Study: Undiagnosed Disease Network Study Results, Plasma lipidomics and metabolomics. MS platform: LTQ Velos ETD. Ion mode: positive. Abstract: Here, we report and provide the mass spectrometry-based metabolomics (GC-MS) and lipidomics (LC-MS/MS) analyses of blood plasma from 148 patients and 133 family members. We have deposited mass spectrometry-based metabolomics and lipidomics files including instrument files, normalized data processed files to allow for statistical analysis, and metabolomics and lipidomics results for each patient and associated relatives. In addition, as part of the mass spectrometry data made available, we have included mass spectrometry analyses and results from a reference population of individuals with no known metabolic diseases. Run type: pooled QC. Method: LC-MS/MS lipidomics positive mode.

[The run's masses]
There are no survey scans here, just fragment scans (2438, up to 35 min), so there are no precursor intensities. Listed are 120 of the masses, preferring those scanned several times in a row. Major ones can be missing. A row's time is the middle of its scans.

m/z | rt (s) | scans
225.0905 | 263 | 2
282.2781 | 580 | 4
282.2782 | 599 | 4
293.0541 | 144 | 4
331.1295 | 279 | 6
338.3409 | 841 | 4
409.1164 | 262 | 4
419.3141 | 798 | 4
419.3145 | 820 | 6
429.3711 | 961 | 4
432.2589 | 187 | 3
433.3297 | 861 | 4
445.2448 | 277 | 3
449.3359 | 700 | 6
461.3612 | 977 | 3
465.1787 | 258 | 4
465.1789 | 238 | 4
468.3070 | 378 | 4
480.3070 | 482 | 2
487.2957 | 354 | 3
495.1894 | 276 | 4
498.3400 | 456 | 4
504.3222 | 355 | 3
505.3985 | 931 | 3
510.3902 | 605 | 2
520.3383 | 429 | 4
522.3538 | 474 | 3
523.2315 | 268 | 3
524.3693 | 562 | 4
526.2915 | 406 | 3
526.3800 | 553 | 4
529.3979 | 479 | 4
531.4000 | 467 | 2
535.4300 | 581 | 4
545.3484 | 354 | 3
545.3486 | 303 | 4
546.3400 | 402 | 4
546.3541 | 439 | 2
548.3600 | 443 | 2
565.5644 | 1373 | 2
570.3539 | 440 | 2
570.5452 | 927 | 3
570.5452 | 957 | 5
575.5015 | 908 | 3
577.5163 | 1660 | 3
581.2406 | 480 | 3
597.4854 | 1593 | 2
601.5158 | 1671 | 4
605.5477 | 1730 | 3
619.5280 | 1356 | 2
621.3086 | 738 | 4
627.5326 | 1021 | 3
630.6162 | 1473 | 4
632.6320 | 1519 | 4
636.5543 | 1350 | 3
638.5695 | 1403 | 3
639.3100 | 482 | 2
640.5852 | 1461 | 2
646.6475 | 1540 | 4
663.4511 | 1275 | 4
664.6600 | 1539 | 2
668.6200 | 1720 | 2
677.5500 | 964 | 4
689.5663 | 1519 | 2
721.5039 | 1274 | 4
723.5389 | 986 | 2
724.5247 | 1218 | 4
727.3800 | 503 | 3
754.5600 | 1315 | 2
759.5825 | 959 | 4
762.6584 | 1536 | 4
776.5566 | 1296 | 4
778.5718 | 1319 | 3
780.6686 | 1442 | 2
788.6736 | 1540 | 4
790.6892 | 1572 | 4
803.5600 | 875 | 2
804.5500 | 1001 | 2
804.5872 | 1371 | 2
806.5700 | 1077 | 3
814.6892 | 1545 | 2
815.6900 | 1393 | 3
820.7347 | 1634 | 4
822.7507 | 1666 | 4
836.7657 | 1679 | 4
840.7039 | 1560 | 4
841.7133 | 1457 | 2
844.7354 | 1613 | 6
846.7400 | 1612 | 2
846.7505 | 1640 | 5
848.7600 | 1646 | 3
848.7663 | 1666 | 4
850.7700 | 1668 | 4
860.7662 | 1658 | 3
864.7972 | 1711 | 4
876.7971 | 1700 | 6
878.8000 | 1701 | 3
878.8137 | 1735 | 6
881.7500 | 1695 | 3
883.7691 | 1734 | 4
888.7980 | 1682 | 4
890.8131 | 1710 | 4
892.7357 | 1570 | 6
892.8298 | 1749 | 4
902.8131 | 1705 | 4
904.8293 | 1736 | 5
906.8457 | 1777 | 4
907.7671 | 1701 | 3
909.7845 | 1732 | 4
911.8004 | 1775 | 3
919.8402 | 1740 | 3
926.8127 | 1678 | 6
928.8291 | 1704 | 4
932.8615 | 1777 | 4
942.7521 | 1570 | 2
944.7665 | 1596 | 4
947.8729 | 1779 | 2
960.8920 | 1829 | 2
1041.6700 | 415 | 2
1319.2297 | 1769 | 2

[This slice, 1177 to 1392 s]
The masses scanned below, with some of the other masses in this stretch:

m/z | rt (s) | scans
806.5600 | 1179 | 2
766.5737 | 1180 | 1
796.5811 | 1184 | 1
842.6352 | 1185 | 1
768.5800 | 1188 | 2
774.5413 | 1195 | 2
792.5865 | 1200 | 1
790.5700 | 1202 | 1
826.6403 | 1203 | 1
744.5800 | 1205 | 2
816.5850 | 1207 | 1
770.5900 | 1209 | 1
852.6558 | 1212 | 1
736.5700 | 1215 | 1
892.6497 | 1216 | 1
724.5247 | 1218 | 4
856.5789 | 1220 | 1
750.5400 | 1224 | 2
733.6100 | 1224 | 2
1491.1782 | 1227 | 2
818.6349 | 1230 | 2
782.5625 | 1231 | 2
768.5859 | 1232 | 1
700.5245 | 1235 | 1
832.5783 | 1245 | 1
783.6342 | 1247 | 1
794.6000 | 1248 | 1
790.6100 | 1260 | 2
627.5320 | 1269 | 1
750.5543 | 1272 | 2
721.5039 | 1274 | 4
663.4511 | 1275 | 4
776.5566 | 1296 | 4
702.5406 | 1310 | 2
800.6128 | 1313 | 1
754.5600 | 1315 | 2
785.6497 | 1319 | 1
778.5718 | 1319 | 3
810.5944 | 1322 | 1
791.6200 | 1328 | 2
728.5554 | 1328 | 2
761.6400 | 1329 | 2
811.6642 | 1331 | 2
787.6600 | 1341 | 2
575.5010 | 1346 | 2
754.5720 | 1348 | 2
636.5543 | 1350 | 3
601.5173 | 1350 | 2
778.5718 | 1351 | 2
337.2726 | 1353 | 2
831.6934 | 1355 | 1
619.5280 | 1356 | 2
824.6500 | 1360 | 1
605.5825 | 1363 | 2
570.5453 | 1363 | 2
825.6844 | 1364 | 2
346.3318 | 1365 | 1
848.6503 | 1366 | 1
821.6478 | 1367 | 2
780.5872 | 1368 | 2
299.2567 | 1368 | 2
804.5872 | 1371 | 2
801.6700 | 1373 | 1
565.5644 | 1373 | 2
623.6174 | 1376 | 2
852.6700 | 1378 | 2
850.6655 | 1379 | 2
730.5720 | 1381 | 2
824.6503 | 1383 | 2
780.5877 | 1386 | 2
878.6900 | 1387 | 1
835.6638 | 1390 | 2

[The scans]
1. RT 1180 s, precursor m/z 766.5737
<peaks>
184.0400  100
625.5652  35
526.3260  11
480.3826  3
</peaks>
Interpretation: The ion is C44H81NO7P+. This scan alone may not settle the call.

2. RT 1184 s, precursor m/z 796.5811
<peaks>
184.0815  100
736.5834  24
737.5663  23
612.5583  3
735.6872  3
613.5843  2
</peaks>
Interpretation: Tentative composition C45H83NO8P+. This scan alone may not settle the call.

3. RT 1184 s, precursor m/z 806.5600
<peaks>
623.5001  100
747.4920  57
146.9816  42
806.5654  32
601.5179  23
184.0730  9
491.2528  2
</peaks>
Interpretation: Probably PC 36:3, C44H82NO8P, as [M+Na]+.

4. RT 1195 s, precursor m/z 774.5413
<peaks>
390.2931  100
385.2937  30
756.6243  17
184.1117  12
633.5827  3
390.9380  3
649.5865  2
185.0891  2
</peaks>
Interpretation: Tentative composition C45H77NO7P+. This scan alone may not settle the call.

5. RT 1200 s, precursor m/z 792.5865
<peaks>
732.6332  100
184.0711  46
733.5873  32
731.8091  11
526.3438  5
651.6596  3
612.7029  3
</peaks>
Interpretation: Tentative composition C46H83NO7P+. This scan alone may not settle the call. Much of the strong signal is not assigned to this ion.

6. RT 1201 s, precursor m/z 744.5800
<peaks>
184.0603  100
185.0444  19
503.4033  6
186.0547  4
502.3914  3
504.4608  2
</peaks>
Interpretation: A weak lead: PC O-34:3, C42H80NO7P, [M+H]+. The selected precursor is its M+2 isotope peak.

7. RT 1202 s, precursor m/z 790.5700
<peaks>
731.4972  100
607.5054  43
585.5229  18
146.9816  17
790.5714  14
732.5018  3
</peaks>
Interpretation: Mass differences fit C3H9N to 731.4972. Fragment formulas: 731.4972 C41H73NaO7P+, 585.5229 C39H69O3+, 146.9816 C2H5NaO4P+. Likely formula C44H82NO7P ([M+Na]+, ion C44H82NNaO7P+). Class: Glycerophospholipids.

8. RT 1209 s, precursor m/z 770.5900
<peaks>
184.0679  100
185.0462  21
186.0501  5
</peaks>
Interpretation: Tentative composition C47H80NO7+. This scan alone may not settle the call. Much of the strong signal is not assigned to this ion.

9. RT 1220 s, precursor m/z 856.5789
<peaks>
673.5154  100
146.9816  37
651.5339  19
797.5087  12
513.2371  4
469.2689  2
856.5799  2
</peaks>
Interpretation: A weak lead: PC 40:6, C48H84NO8P, [M+Na]+.

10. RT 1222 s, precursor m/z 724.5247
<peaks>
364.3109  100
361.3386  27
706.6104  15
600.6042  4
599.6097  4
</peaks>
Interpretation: Tentative composition C41H75NO7P+. Class: Glycerophospholipids. This scan alone may not settle the call.

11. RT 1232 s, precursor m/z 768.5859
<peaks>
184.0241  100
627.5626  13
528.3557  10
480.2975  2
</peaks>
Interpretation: Tentative composition C44H83NO7P+. This scan alone may not settle the call.

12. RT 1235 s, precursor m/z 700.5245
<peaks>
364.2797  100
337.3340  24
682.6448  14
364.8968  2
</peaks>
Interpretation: Tentative composition C39H75NO7P+. This scan alone may not settle the call.

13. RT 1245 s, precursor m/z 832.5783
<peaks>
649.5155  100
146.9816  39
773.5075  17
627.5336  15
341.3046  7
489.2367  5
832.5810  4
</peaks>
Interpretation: Mass differences fit C3H9N to 773.5075. A weak lead: PC 38:4, C46H84NO8P, [M+Na]+.

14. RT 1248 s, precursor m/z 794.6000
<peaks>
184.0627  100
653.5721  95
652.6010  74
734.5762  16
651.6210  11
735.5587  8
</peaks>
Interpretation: Tentative composition C46H85NO7P+. This scan alone may not settle the call.

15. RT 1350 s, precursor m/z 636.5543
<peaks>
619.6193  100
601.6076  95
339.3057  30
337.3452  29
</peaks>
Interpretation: Reads as inorganic or metal-containing ion.

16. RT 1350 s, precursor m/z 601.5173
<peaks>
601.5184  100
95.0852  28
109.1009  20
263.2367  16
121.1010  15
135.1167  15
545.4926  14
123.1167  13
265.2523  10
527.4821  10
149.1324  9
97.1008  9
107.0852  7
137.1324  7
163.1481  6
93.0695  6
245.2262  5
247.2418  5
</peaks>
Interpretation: Tentative composition C39H69O4+.

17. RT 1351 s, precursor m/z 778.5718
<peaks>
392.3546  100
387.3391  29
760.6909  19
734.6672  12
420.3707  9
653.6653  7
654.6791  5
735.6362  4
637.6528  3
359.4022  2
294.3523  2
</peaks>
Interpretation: The ion is C45H81NO7P+. Class: Glycerophospholipids. This scan alone may not settle the call.

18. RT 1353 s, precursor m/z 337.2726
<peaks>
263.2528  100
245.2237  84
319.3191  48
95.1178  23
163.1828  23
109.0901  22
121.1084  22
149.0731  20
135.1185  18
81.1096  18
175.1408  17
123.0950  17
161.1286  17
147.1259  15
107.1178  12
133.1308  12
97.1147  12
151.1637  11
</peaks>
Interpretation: Tentative composition C21H37O3+. This scan alone may not settle the call.

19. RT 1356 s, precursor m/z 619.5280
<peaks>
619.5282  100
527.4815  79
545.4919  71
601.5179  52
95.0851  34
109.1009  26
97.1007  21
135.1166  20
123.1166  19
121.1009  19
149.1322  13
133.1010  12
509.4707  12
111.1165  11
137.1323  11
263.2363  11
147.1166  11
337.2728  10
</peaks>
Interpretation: Mass differences fit H2O to 601.5179. Fragment formulas: 601.5179 C39H69O4+, 545.4919 C36H65O3+, 527.4815 C36H63O2+, 95.0851 C7H11+. Likely formula C39H70O5 ([M+H]+, ion C39H71O5+).

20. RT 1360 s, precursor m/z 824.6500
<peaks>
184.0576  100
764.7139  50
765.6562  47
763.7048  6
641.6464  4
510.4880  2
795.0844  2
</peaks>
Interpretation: Tentative composition C48H91NO7P+. This scan alone may not settle the call.

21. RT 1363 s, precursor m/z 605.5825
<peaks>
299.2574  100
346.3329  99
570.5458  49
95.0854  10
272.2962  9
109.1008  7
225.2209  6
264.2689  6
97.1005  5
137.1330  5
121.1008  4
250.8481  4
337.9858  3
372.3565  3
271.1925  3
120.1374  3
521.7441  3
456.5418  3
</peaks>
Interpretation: Mass differences fit H2O + NH3 to 570.5458. By mass alone: 109.1008 C8H13+, 95.0854 C7H11+.

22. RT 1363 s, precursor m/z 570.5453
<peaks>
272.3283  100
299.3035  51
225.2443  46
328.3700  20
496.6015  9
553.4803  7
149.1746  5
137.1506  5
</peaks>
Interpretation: Tentative composition C35H72NO4+. This scan alone may not settle the call.

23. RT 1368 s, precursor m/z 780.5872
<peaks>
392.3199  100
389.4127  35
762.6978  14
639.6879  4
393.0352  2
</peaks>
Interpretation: Tentative composition C45H83NO7P+.

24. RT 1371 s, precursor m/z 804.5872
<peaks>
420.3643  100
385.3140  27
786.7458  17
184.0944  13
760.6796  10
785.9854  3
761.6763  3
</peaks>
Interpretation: The ion is C47H83NO7P+. This scan alone may not settle the call.

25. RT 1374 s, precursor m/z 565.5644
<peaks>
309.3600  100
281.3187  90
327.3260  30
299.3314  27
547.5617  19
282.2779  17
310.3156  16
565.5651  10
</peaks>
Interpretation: The ion is C36H73N2O2+. This scan alone may not settle the call.

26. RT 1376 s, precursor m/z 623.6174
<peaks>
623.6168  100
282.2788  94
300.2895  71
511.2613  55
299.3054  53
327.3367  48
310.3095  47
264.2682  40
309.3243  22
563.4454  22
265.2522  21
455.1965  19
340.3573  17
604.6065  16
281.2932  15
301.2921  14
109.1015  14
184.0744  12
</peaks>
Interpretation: Reads as inorganic or metal-containing ion. This scan alone may not settle the call.

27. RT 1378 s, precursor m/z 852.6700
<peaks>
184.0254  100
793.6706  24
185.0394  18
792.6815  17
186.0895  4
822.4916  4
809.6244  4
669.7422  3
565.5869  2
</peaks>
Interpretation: Tentative composition C50H93NO7P+. The selected precursor is its M+2 isotope peak.

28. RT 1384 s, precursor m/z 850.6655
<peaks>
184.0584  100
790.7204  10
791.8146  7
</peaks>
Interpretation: Tentative composition C50H93NO7P+. This scan alone may not settle the call.

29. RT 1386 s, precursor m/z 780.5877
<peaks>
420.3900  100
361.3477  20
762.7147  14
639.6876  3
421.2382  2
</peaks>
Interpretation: Tentative composition C45H83NO7P+.

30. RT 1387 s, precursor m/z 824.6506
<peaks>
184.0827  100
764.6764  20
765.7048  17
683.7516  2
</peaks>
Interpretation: The ion is C48H91NO7P+. This scan alone may not settle the call.

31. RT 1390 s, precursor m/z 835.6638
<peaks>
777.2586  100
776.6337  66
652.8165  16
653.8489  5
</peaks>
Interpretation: The ion is C47H93N2NaO6P+. This scan alone may not settle the call. Much of the strong signal is not assigned to this ion.

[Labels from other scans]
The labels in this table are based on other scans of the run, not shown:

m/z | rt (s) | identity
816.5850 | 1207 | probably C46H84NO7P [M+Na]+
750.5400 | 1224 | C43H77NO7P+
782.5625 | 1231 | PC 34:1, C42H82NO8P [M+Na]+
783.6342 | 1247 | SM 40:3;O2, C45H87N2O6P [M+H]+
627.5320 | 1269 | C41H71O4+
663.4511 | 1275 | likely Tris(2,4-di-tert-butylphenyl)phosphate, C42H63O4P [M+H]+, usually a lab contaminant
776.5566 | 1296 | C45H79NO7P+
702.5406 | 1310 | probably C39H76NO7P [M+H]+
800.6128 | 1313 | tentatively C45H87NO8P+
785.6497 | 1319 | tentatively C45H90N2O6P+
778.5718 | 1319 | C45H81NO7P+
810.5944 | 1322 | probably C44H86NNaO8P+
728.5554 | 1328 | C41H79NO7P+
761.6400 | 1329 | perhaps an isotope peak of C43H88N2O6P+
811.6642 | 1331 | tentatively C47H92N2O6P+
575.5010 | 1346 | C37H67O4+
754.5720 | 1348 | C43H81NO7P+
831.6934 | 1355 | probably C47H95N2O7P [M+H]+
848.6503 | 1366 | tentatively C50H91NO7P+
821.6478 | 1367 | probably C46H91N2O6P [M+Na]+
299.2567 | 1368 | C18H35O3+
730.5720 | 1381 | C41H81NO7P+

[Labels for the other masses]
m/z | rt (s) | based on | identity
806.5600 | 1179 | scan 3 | likely PC 36:3, C44H82NO8P [M+Na]+
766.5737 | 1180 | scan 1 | probably C44H81NO7P+
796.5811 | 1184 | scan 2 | tentatively C45H83NO8P+
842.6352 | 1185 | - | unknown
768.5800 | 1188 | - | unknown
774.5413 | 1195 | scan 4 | tentatively C45H77NO7P+
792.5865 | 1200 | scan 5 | tentatively C46H83NO7P+ (the spectrum may be mixed)
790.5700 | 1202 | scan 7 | probably C44H82NO7P [M+Na]+
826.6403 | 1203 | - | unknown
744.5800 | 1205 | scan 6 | perhaps an isotope peak of C42H81NO7P+
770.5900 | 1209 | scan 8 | tentatively C47H80NO7+ (the spectrum may be mixed)
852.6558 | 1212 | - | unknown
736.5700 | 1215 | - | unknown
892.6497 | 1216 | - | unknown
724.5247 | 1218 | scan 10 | tentatively C41H75NO7P+
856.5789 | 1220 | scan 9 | tentatively PC 40:6, C48H84NO8P [M+Na]+
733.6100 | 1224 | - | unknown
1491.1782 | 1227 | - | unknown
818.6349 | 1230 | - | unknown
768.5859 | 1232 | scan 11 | tentatively C44H83NO7P+
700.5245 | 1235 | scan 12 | tentatively C39H75NO7P+
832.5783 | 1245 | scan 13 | tentatively PC 38:4, C46H84NO8P [M+Na]+
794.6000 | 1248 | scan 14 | tentatively C46H85NO7P+
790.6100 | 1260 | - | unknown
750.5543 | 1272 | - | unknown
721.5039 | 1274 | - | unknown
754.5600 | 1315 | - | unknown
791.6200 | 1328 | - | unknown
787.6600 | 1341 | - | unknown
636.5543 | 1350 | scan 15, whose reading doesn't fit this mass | unknown
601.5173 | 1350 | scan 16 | tentatively C39H69O4+
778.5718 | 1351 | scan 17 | probably C45H81NO7P+
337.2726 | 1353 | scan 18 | tentatively C21H37O3+
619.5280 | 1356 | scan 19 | probably C39H70O5 [M+H]+
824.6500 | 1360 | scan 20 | tentatively C48H91NO7P+
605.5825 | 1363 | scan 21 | unknown
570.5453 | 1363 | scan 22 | tentatively C35H72NO4+
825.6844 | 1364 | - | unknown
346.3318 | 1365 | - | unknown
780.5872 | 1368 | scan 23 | tentatively C45H83NO7P+
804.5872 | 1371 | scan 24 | probably C47H83NO7P+
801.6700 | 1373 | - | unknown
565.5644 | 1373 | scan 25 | probably C36H73N2O2+
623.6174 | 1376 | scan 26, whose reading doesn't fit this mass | unknown
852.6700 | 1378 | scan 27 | perhaps an isotope peak of C50H93NO7P+
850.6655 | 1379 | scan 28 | tentatively C50H93NO7P+
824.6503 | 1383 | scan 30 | probably C48H91NO7P+
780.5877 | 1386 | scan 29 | tentatively C45H83NO7P+
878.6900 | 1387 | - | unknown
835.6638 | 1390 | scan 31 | probably C47H93N2NaO6P+ (the spectrum may be mixed)